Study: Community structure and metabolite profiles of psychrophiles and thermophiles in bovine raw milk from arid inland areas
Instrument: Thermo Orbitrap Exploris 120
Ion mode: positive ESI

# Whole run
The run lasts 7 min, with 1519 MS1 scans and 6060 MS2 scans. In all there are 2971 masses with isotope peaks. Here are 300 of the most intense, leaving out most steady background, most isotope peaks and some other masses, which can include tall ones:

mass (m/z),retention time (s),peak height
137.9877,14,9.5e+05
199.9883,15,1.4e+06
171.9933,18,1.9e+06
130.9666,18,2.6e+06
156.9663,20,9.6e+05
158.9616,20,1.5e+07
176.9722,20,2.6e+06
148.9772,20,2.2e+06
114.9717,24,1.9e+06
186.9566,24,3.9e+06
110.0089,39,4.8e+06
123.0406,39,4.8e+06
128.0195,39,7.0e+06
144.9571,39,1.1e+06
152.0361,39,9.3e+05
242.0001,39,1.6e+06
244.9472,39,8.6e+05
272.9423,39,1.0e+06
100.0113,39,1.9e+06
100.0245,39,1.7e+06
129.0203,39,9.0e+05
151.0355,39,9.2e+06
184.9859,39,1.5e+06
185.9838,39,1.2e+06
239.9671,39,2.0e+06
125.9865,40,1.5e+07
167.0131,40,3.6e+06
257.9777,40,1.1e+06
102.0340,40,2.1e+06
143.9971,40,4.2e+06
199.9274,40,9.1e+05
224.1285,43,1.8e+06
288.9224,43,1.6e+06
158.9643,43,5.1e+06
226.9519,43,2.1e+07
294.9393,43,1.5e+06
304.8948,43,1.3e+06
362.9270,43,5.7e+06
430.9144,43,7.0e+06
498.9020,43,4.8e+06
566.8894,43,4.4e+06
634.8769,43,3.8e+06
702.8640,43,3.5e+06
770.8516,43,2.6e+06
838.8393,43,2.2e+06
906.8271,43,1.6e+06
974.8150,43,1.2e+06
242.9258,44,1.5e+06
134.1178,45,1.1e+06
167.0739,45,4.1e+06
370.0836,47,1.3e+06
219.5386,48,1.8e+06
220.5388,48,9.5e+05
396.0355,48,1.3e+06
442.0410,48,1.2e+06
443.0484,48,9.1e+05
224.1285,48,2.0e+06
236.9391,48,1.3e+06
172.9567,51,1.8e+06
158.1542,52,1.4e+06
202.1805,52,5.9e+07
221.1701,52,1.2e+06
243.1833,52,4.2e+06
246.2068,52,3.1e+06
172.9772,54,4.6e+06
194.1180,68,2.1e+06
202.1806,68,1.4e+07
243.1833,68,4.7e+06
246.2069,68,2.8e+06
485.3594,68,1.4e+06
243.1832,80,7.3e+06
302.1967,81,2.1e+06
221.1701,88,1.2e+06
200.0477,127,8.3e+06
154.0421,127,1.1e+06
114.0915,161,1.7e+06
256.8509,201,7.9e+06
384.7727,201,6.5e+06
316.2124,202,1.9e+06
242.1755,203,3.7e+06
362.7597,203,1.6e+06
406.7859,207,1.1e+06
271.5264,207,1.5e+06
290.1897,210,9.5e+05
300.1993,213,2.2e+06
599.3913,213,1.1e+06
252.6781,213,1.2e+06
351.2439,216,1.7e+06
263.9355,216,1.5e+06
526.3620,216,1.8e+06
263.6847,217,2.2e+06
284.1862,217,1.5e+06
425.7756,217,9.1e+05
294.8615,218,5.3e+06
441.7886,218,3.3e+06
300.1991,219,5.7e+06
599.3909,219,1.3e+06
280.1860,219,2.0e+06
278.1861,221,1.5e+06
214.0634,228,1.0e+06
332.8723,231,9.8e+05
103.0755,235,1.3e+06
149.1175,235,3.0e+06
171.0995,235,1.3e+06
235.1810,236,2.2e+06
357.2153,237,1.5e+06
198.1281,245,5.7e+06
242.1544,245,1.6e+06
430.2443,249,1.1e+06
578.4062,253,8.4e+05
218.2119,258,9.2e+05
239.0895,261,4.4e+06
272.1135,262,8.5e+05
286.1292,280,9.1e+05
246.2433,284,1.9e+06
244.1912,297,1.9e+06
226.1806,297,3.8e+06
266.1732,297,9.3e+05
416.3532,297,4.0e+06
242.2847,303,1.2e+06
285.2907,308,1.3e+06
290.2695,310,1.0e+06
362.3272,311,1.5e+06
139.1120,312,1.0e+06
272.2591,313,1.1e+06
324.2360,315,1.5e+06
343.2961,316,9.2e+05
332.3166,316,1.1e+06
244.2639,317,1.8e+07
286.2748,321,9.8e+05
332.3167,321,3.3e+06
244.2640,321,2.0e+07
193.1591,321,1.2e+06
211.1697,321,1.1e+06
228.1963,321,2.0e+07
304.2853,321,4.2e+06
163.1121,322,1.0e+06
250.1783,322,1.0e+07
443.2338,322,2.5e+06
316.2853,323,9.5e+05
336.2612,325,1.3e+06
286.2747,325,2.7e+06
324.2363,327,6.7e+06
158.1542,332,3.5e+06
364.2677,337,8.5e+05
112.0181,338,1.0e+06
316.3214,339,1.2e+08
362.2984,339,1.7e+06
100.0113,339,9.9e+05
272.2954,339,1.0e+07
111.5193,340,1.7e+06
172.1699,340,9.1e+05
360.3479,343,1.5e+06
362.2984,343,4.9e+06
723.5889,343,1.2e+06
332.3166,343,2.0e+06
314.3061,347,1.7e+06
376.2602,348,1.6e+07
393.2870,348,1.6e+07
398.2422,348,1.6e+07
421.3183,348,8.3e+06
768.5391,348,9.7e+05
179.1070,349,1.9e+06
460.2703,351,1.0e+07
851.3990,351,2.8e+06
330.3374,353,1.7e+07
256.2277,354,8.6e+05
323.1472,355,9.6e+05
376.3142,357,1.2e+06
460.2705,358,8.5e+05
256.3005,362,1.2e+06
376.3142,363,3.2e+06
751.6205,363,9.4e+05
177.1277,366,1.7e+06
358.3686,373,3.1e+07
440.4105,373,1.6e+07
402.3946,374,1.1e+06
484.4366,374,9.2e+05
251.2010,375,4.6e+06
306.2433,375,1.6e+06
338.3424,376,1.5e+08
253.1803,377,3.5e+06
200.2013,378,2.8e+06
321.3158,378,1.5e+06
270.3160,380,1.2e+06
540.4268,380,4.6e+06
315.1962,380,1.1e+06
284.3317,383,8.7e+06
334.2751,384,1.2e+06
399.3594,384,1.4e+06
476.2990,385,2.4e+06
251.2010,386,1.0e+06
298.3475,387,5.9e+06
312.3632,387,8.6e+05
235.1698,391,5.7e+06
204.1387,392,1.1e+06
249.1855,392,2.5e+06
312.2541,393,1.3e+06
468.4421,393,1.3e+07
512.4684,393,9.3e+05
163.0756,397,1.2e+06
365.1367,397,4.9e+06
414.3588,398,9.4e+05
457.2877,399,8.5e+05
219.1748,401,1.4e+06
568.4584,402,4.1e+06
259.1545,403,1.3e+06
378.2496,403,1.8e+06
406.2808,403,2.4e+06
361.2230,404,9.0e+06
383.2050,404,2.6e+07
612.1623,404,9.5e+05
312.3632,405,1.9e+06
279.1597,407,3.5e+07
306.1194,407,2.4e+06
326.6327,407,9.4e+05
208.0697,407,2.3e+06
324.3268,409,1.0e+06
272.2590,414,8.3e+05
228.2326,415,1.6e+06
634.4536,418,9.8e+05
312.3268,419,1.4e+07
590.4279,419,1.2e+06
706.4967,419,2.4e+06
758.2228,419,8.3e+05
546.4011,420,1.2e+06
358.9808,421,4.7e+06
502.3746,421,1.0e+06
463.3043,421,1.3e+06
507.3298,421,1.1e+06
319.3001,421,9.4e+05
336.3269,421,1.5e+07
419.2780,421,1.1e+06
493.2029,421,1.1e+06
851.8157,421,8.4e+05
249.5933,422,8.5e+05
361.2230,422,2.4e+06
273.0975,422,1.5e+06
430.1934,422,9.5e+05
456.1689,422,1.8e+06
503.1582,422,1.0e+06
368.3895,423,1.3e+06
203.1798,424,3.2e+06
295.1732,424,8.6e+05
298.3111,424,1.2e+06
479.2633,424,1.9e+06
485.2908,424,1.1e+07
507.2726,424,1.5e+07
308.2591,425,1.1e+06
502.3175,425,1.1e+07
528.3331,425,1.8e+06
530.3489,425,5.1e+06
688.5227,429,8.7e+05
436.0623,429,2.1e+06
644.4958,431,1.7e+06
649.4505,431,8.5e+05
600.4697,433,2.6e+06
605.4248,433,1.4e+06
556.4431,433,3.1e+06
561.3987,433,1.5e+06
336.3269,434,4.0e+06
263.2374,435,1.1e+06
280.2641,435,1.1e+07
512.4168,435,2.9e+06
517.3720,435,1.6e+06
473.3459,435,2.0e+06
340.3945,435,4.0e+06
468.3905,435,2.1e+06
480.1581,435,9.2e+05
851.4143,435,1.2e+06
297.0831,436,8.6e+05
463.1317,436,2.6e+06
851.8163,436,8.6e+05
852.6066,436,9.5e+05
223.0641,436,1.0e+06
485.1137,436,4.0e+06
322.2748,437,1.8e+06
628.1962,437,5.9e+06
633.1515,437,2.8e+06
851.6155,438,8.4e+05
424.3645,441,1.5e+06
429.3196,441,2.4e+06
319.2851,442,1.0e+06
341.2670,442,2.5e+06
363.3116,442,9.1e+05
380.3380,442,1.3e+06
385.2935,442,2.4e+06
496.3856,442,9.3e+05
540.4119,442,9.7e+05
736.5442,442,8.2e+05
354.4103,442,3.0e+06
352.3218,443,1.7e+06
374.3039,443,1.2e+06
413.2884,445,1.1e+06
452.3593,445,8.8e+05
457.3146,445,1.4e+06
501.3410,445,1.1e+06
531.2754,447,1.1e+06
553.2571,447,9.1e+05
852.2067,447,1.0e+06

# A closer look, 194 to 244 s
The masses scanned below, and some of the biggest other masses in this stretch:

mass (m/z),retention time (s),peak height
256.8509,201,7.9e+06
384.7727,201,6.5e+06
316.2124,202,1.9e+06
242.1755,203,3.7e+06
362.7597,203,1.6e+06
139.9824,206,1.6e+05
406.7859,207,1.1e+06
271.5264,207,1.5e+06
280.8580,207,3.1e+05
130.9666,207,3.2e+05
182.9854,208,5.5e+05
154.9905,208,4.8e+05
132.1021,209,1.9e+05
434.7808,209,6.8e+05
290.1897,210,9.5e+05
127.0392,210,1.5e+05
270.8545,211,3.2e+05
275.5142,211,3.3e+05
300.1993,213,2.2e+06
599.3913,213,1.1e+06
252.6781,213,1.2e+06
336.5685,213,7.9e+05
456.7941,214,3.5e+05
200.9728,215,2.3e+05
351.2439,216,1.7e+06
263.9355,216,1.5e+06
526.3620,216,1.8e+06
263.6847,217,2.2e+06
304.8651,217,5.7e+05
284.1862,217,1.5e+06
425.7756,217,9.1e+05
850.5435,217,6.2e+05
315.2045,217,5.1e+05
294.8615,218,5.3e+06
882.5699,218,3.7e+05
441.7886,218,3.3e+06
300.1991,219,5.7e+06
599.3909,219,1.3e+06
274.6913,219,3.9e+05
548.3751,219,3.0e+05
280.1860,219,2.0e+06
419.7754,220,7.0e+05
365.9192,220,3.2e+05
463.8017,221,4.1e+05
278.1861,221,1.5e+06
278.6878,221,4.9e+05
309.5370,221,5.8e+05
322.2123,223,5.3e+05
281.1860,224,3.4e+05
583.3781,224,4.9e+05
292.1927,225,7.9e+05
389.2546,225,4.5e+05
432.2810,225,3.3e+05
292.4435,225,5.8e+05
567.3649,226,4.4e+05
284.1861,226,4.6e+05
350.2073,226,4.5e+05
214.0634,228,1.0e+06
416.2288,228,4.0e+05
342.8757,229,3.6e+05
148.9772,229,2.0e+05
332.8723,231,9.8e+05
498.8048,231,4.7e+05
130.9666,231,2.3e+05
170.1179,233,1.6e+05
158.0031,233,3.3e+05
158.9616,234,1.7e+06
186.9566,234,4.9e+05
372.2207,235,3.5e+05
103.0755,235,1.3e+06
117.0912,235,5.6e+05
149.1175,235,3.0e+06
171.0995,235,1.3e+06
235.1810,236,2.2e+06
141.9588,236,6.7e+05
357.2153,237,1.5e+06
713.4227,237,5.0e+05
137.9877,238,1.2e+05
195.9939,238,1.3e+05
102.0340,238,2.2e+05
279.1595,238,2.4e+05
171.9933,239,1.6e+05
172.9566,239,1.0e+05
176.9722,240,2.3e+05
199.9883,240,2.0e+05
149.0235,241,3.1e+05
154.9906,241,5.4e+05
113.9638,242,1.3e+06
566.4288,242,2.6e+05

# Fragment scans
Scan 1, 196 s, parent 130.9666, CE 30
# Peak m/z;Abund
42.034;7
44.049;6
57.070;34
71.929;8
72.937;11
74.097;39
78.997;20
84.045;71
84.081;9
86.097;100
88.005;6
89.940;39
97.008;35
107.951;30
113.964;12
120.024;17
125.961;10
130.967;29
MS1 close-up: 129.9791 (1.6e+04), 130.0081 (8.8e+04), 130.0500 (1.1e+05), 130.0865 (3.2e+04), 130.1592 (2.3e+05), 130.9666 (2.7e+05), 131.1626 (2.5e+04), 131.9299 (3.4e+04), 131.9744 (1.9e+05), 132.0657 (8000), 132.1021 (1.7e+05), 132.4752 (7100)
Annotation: No confident match or formula.

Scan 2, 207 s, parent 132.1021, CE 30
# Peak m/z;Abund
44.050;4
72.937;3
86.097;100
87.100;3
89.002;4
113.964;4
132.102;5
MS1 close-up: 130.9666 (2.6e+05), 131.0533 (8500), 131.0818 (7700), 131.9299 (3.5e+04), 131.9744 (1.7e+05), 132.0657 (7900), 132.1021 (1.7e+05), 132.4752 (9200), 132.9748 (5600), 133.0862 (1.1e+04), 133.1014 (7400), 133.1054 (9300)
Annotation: Tentatively Leucine, CC(C)CC(N)C(=O)O or a related isomer (C6H13NO2, [M+H]+). The spectrum may be mixed.
Peak formulas, by exact mass:
  86.097 C5H12N+ (CH2O2 lost)
  132.102 C6H14NO2+ precursor

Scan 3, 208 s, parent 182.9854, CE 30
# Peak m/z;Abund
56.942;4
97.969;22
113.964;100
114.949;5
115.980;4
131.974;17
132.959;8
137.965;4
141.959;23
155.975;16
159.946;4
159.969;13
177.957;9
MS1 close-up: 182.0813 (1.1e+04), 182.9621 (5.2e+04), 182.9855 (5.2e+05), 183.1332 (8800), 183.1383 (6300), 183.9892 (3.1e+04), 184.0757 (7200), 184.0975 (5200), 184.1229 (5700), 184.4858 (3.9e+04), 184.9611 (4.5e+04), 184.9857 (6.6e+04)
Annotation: Likely inorganic or metal-containing ion.

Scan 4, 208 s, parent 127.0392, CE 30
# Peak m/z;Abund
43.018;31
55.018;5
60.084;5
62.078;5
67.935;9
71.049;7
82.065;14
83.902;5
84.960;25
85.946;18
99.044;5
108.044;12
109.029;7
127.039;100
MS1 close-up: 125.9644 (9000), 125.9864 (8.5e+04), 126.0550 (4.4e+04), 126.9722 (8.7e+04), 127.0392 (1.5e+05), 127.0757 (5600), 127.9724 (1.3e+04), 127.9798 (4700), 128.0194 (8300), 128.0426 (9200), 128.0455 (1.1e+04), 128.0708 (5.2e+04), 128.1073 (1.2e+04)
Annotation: Ion formula C6H7O3+; adduct and structure open.

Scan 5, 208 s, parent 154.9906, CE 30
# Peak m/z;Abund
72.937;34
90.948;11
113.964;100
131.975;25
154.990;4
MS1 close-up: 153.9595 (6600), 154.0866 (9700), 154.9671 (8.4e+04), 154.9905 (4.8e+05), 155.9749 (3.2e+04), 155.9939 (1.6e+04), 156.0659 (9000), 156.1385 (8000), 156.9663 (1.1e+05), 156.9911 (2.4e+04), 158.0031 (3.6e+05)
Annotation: Likely inorganic or metal-containing ion.

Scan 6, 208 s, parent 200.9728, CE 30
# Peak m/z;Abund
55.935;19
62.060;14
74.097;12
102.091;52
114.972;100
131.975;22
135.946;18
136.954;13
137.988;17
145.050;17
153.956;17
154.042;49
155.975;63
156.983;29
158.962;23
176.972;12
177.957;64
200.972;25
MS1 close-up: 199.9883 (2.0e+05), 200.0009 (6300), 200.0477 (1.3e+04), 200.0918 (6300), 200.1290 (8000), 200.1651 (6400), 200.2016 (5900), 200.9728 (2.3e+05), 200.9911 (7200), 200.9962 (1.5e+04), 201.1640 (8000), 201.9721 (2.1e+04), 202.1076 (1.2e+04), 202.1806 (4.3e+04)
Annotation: Likely inorganic or metal-containing ion.

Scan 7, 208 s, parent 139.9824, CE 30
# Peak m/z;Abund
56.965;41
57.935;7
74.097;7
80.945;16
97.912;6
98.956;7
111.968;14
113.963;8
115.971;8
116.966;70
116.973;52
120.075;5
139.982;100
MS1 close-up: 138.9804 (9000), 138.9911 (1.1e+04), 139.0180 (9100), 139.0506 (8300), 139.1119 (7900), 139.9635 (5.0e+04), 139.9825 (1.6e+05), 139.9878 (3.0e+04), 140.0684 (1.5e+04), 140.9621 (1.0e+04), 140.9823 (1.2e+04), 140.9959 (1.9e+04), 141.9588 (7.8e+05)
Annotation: Likely inorganic or metal-containing ion.

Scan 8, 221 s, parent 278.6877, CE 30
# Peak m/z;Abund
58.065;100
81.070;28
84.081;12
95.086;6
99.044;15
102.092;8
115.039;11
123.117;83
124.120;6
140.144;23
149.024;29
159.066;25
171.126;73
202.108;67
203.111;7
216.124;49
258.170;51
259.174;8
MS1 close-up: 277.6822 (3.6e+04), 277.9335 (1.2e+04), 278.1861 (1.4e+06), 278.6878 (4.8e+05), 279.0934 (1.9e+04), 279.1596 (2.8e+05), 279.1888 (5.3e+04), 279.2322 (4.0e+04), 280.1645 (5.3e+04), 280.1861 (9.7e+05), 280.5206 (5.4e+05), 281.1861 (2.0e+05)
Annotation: By mass alone: 58.065 C3H8N+. The spectrum may be mixed.

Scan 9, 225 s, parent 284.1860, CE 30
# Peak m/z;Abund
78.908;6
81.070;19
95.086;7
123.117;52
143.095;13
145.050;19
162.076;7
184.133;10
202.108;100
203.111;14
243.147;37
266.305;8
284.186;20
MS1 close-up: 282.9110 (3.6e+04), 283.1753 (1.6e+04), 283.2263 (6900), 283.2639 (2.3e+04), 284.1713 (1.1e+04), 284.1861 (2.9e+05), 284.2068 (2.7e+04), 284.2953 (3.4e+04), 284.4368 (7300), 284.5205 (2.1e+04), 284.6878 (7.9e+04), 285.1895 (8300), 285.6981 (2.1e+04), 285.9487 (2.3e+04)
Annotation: Likely multiply charged ion. This ion alone may not settle the call.

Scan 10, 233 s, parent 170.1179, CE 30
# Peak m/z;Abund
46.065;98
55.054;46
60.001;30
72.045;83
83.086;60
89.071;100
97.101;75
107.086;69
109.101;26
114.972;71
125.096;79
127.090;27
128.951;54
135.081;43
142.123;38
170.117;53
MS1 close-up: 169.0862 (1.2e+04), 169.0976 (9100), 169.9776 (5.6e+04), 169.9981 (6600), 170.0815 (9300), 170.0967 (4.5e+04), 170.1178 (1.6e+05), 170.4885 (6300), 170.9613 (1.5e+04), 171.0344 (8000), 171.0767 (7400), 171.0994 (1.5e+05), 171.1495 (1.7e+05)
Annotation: Ion formula C9H16NO2+; adduct and structure open.
Peak formulas, by exact mass:
  46.065 C2H8N+
  55.054 C4H7+
  72.045 C3H6NO+ (C6H10O lost)
  83.086 C6H11+ (C3H5NO2 lost)
  97.101 C7H13+ (C2H3NO2 lost)
  107.086 C8H11+ (CH5NO2 lost)
  109.101 C8H13+ (CH3NO2 lost)
  125.096 C8H13O+ (CH3NO lost)
  135.081 C9H11O+ (H2O + NH3 lost)
  142.123 C8H16NO+ (CO lost)
  170.117 C9H16NO2+ precursor

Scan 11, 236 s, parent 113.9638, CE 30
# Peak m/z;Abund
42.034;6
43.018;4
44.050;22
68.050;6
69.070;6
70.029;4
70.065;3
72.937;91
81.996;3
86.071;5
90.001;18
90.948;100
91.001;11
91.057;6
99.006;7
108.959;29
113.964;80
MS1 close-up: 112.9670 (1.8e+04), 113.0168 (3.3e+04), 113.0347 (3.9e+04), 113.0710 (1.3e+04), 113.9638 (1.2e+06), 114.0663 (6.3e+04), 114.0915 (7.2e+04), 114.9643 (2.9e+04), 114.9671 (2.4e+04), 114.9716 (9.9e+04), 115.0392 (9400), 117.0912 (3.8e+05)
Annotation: Likely iron adduct ion: FeC2H4NO+.

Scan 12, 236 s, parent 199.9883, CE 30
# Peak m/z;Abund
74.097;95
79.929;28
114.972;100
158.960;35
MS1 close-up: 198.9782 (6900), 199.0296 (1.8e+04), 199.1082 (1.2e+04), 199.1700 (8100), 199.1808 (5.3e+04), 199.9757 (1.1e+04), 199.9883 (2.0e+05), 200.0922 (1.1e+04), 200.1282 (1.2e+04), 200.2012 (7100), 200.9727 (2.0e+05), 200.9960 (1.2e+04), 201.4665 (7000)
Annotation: Likely inorganic or metal-containing ion.

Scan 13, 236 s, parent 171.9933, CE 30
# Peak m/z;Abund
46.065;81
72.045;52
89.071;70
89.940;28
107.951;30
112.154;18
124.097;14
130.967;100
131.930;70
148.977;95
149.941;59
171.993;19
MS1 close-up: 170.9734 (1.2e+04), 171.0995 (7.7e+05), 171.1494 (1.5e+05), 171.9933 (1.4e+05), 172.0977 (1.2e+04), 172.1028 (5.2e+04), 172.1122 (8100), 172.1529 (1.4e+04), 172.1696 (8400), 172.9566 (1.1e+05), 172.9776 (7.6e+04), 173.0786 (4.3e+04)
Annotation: Likely inorganic or metal-containing ion.

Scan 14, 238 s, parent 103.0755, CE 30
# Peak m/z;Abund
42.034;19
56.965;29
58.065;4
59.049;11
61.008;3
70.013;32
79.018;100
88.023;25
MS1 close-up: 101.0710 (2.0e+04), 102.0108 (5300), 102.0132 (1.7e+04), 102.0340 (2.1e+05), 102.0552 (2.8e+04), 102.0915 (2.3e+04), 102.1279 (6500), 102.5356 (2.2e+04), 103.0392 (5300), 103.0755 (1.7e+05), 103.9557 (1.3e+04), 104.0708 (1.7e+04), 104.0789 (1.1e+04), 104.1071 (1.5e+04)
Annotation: Tentative composition C5H11O2+. May be an in-source fragment. Some main peaks are unassigned, so the spectrum may be mixed.

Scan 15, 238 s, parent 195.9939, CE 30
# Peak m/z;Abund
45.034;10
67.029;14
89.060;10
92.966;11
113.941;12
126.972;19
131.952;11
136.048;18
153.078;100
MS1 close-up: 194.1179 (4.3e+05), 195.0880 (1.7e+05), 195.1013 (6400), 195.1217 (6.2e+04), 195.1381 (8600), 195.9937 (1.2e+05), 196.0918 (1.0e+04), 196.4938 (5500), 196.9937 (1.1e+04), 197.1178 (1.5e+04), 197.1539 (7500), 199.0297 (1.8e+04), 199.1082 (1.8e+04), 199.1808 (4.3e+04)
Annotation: No annotation.

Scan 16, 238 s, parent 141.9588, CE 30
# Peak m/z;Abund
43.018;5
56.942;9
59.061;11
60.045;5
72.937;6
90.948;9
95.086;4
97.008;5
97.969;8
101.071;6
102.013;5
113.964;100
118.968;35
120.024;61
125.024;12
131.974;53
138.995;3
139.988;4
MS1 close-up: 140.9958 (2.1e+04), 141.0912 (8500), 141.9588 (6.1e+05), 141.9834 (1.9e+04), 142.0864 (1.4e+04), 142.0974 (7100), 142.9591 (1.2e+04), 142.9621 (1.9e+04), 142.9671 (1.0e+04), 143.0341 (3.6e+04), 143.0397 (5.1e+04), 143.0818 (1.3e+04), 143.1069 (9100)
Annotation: Likely inorganic or metal-containing ion.

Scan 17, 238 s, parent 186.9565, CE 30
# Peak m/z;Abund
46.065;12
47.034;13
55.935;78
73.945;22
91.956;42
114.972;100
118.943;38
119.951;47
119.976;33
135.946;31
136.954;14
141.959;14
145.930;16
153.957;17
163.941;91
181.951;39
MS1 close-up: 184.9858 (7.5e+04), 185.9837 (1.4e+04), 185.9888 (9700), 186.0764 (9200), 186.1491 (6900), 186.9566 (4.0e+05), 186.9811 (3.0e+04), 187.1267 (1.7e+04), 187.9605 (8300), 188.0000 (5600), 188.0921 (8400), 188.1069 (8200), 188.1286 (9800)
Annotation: Likely inorganic or metal-containing ion.

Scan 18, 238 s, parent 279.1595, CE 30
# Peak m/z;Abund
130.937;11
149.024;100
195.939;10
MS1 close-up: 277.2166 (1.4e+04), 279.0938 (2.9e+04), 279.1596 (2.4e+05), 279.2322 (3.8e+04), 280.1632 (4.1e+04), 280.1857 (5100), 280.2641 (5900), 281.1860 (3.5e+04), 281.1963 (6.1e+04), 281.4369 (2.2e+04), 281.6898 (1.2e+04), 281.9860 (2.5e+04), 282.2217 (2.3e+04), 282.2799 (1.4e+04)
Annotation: C16H23O4+; most likely C16H22O4 as [M+H]+. No structure assigned.
Possible structures for C16H22O4 [M+H]+ (probability):
  Dibutyl phthalate, CCCCOC(=O)c1ccccc1C(=O)OCCCC (34%)
  Octyl hydrogen phthalate, CCCCCCCCOC(=O)c1ccccc1C(=O)O (4%)
  Diisobutyl phthalate, CC(C)COC(=O)c1ccccc1C(=O)OCC(C)C (3%)
  other (59%)
Peak formulas, by exact mass:
  149.024 C8H5O3+

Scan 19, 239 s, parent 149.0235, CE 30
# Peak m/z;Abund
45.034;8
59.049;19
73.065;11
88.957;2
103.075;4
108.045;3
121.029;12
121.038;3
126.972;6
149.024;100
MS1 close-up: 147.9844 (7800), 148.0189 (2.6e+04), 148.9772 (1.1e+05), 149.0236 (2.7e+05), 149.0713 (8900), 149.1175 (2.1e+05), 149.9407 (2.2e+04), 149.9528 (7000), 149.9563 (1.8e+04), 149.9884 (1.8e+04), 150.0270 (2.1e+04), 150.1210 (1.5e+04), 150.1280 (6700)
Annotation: Ion formula C8H5O3+; adduct and structure open. This scan alone may not settle the call. The spectrum may be mixed.

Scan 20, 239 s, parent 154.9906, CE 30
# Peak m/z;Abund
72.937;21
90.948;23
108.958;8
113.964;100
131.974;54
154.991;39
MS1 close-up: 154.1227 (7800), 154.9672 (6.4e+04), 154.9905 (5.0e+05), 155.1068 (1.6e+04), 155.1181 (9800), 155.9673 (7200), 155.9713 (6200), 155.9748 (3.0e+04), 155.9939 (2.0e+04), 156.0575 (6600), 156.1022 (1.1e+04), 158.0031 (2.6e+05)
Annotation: Likely inorganic or metal-containing ion.

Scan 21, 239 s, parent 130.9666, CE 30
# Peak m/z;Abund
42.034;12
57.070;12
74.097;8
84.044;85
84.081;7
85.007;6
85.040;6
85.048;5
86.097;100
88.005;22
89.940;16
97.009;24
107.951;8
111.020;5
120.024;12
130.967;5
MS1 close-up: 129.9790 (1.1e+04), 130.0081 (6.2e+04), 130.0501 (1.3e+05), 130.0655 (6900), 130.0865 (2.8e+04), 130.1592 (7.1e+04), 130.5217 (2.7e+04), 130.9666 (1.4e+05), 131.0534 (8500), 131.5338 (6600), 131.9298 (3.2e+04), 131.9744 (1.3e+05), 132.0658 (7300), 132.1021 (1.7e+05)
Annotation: Not annotated.

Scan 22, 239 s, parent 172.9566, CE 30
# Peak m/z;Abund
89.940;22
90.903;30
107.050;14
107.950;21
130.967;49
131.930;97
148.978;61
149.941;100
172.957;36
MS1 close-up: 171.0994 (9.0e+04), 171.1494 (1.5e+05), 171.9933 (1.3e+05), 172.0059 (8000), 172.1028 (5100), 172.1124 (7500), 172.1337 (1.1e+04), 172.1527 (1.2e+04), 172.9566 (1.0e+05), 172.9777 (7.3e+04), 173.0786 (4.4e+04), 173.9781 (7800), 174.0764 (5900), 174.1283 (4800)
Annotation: Likely inorganic or metal-containing ion. The spectrum may be mixed.

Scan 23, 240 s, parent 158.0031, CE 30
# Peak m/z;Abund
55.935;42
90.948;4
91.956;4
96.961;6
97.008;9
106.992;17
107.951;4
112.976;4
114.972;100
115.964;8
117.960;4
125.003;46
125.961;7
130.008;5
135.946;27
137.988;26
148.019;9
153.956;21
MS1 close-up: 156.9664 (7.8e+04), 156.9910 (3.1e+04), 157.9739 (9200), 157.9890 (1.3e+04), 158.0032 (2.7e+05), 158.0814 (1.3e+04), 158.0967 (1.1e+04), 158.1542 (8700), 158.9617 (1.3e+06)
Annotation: Likely inorganic or metal-containing ion.

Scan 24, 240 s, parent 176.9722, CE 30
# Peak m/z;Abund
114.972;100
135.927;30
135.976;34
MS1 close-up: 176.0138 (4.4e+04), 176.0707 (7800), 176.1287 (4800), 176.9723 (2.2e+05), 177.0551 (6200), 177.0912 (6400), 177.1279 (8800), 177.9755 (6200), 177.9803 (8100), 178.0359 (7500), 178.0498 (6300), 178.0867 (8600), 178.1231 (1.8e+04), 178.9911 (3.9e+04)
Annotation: Likely inorganic or metal-containing ion. This scan alone may not settle the call.

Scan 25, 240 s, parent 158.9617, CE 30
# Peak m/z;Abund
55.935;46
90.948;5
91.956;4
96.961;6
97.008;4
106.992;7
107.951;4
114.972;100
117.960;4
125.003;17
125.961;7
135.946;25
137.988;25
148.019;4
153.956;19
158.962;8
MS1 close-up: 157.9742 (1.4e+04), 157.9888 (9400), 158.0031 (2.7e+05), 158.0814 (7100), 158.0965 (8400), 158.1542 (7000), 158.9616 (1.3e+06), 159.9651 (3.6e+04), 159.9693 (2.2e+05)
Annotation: Likely salt cluster ion.

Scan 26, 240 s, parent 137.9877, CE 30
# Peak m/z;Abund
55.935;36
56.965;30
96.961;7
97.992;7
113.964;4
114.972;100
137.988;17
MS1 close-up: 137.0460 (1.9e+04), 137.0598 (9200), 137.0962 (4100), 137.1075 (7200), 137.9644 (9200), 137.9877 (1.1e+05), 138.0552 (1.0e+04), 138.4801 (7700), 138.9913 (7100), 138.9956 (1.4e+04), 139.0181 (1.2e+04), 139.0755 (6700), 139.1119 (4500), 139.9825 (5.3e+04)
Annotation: Likely inorganic or metal-containing ion.

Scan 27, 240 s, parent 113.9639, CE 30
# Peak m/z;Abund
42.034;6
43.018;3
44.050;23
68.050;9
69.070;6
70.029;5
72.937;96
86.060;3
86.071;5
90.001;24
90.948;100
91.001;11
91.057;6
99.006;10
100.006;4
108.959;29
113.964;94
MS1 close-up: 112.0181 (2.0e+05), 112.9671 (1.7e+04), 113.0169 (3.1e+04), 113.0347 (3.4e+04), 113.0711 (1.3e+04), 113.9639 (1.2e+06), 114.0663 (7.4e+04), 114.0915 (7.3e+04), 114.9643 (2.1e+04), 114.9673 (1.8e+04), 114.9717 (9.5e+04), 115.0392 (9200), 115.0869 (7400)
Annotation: Likely iron adduct ion: FeC2H4NO+.

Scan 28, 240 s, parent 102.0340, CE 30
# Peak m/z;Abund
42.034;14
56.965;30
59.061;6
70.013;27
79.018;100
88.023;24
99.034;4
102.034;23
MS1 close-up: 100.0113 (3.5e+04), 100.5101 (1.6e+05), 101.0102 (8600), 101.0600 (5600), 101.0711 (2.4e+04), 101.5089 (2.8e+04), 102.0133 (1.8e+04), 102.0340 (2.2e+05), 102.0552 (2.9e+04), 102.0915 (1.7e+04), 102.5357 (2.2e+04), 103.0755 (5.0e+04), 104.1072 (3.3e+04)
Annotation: No confident match or formula.

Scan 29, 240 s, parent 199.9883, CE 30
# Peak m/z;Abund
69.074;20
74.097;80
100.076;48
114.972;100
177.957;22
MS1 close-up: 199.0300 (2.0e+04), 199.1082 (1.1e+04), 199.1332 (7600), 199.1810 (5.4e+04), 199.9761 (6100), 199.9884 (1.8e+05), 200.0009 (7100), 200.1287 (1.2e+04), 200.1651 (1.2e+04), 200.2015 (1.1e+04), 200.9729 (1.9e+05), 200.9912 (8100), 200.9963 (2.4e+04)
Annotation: Likely iron adduct ion: FeC5H8N2O3+. This scan alone may not settle the call.

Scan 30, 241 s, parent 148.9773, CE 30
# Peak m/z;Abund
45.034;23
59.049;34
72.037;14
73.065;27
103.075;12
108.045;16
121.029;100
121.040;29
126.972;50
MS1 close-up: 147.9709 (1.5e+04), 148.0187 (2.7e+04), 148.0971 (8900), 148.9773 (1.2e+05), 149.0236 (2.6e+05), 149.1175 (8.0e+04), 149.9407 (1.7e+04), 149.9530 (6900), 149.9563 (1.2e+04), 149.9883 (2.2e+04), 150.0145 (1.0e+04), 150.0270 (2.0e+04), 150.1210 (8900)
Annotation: No confident match or formula. The spectrum may be mixed.

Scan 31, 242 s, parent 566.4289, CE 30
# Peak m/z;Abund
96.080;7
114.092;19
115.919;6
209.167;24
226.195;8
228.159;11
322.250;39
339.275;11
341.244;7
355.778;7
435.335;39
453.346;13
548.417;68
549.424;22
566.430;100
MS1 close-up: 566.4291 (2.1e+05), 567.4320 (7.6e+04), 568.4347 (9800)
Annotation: C30H56N5O5+; most likely C30H55N5O5 as [M+H]+. No structure assigned.
Possible structures for C30H55N5O5 [M+H]+ (probability):
  O=C1CCCCCNC(=O)CCCCCNC(=O)CCCCCNC(=O)CCCCCNC(=O)CCCCCN1 (45%)
  other (55%)
Peak formulas, by exact mass:
  96.080 C6H10N+
  114.092 C6H12NO+
  228.159 C12H22NO3+
  322.250 C18H32N3O2+
  339.275 C18H35N4O2+
  341.244 C18H33N2O4+
  548.417 C30H54N5O4+ (H2O lost)
  566.430 C30H56N5O5+ precursor

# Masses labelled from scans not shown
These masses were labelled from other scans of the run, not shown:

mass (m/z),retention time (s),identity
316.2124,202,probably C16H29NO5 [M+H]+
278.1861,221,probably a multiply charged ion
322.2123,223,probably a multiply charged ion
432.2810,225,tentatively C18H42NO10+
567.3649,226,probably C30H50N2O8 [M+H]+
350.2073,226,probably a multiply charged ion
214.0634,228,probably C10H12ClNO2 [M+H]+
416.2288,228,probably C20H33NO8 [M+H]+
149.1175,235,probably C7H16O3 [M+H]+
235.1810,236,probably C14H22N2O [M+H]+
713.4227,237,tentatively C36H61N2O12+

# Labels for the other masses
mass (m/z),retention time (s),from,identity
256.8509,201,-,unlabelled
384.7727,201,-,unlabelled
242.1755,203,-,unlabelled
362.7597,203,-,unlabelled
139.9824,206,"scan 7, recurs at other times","probably an inorganic or metal-containing ion (perhaps background, or a peak's tail)"
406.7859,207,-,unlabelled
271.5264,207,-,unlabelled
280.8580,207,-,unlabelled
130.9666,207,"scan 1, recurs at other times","unlabelled (perhaps background, or a peak's tail)"
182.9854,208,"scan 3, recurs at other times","probably an inorganic or metal-containing ion (perhaps background, or a peak's tail)"
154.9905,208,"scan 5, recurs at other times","probably an inorganic or metal-containing ion (perhaps background, or a peak's tail)"
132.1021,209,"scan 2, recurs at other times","tentatively Leucine or an isomer, C6H13NO2 [M+H]+ (the spectrum may be mixed) (perhaps background, or a peak's tail)"
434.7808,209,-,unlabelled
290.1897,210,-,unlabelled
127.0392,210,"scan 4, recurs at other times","probably C6H7O3+ (perhaps background, or a peak's tail)"
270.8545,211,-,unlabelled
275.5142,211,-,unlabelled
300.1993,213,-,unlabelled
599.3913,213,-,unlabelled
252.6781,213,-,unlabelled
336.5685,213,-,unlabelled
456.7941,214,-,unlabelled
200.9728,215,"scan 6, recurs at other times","probably an inorganic or metal-containing ion (perhaps background, or a peak's tail)"
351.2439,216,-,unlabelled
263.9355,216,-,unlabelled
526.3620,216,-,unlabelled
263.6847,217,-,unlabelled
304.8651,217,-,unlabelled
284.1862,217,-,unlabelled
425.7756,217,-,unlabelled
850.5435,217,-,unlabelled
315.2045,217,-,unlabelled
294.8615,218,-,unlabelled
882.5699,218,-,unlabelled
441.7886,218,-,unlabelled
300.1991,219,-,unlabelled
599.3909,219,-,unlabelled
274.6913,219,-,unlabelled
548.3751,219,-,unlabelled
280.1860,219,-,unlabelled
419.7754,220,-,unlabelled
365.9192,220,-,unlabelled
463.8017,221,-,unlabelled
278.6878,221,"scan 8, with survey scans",probably an isotope peak of 278.1861
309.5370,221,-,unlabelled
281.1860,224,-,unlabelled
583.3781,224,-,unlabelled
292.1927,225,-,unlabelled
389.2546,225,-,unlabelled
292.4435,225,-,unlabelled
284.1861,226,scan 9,probably a multiply charged ion
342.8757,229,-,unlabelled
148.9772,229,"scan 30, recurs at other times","unlabelled (perhaps background, or a peak's tail)"
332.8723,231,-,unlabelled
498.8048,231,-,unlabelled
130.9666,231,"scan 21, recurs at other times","unlabelled (perhaps background, or a peak's tail)"
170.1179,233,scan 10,C9H16NO2+
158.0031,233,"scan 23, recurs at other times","probably an inorganic or metal-containing ion (perhaps background, or a peak's tail)"
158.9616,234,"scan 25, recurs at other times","probably a salt cluster ion (perhaps background, or a peak's tail)"
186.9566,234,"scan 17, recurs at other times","probably an inorganic or metal-containing ion (perhaps background, or a peak's tail)"
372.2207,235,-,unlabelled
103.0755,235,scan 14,tentatively C5H11O2+ (the spectrum may be mixed)
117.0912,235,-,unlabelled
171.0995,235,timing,probably [M+Na]+ of the molecule that gives 149.1175 (C7H16O3)
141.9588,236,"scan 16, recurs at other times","probably an inorganic or metal-containing ion (perhaps background, or a peak's tail)"
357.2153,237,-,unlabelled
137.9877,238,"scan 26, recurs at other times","probably an inorganic or metal-containing ion (perhaps background, or a peak's tail)"
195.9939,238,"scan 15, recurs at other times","unlabelled (perhaps background, or a peak's tail)"
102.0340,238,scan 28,unlabelled
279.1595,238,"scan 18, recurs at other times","probably C16H22O4 [M+H]+ (perhaps background, or a peak's tail)"
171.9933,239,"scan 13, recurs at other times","probably an inorganic or metal-containing ion (perhaps background, or a peak's tail)"
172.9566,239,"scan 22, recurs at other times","probably an inorganic or metal-containing ion (perhaps background, or a peak's tail)"
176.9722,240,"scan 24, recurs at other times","probably an inorganic or metal-containing ion (perhaps background, or a peak's tail)"
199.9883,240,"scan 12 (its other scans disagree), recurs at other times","probably an inorganic or metal-containing ion (perhaps background, or a peak's tail)"
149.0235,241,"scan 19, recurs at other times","probably C8H5O3+ (the spectrum may be mixed) (perhaps background, or a peak's tail)"
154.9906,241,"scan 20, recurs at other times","probably an inorganic or metal-containing ion (perhaps background, or a peak's tail)"
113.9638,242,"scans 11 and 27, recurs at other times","probably an iron adduct ion (perhaps background, or a peak's tail)"
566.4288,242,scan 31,probably C30H55N5O5 [M+H]+

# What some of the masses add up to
- At 235 s, 2 masses probably come from one molecule, C7H16O3: 149.1175 [M+H]+ and 171.0995 [M+Na]+.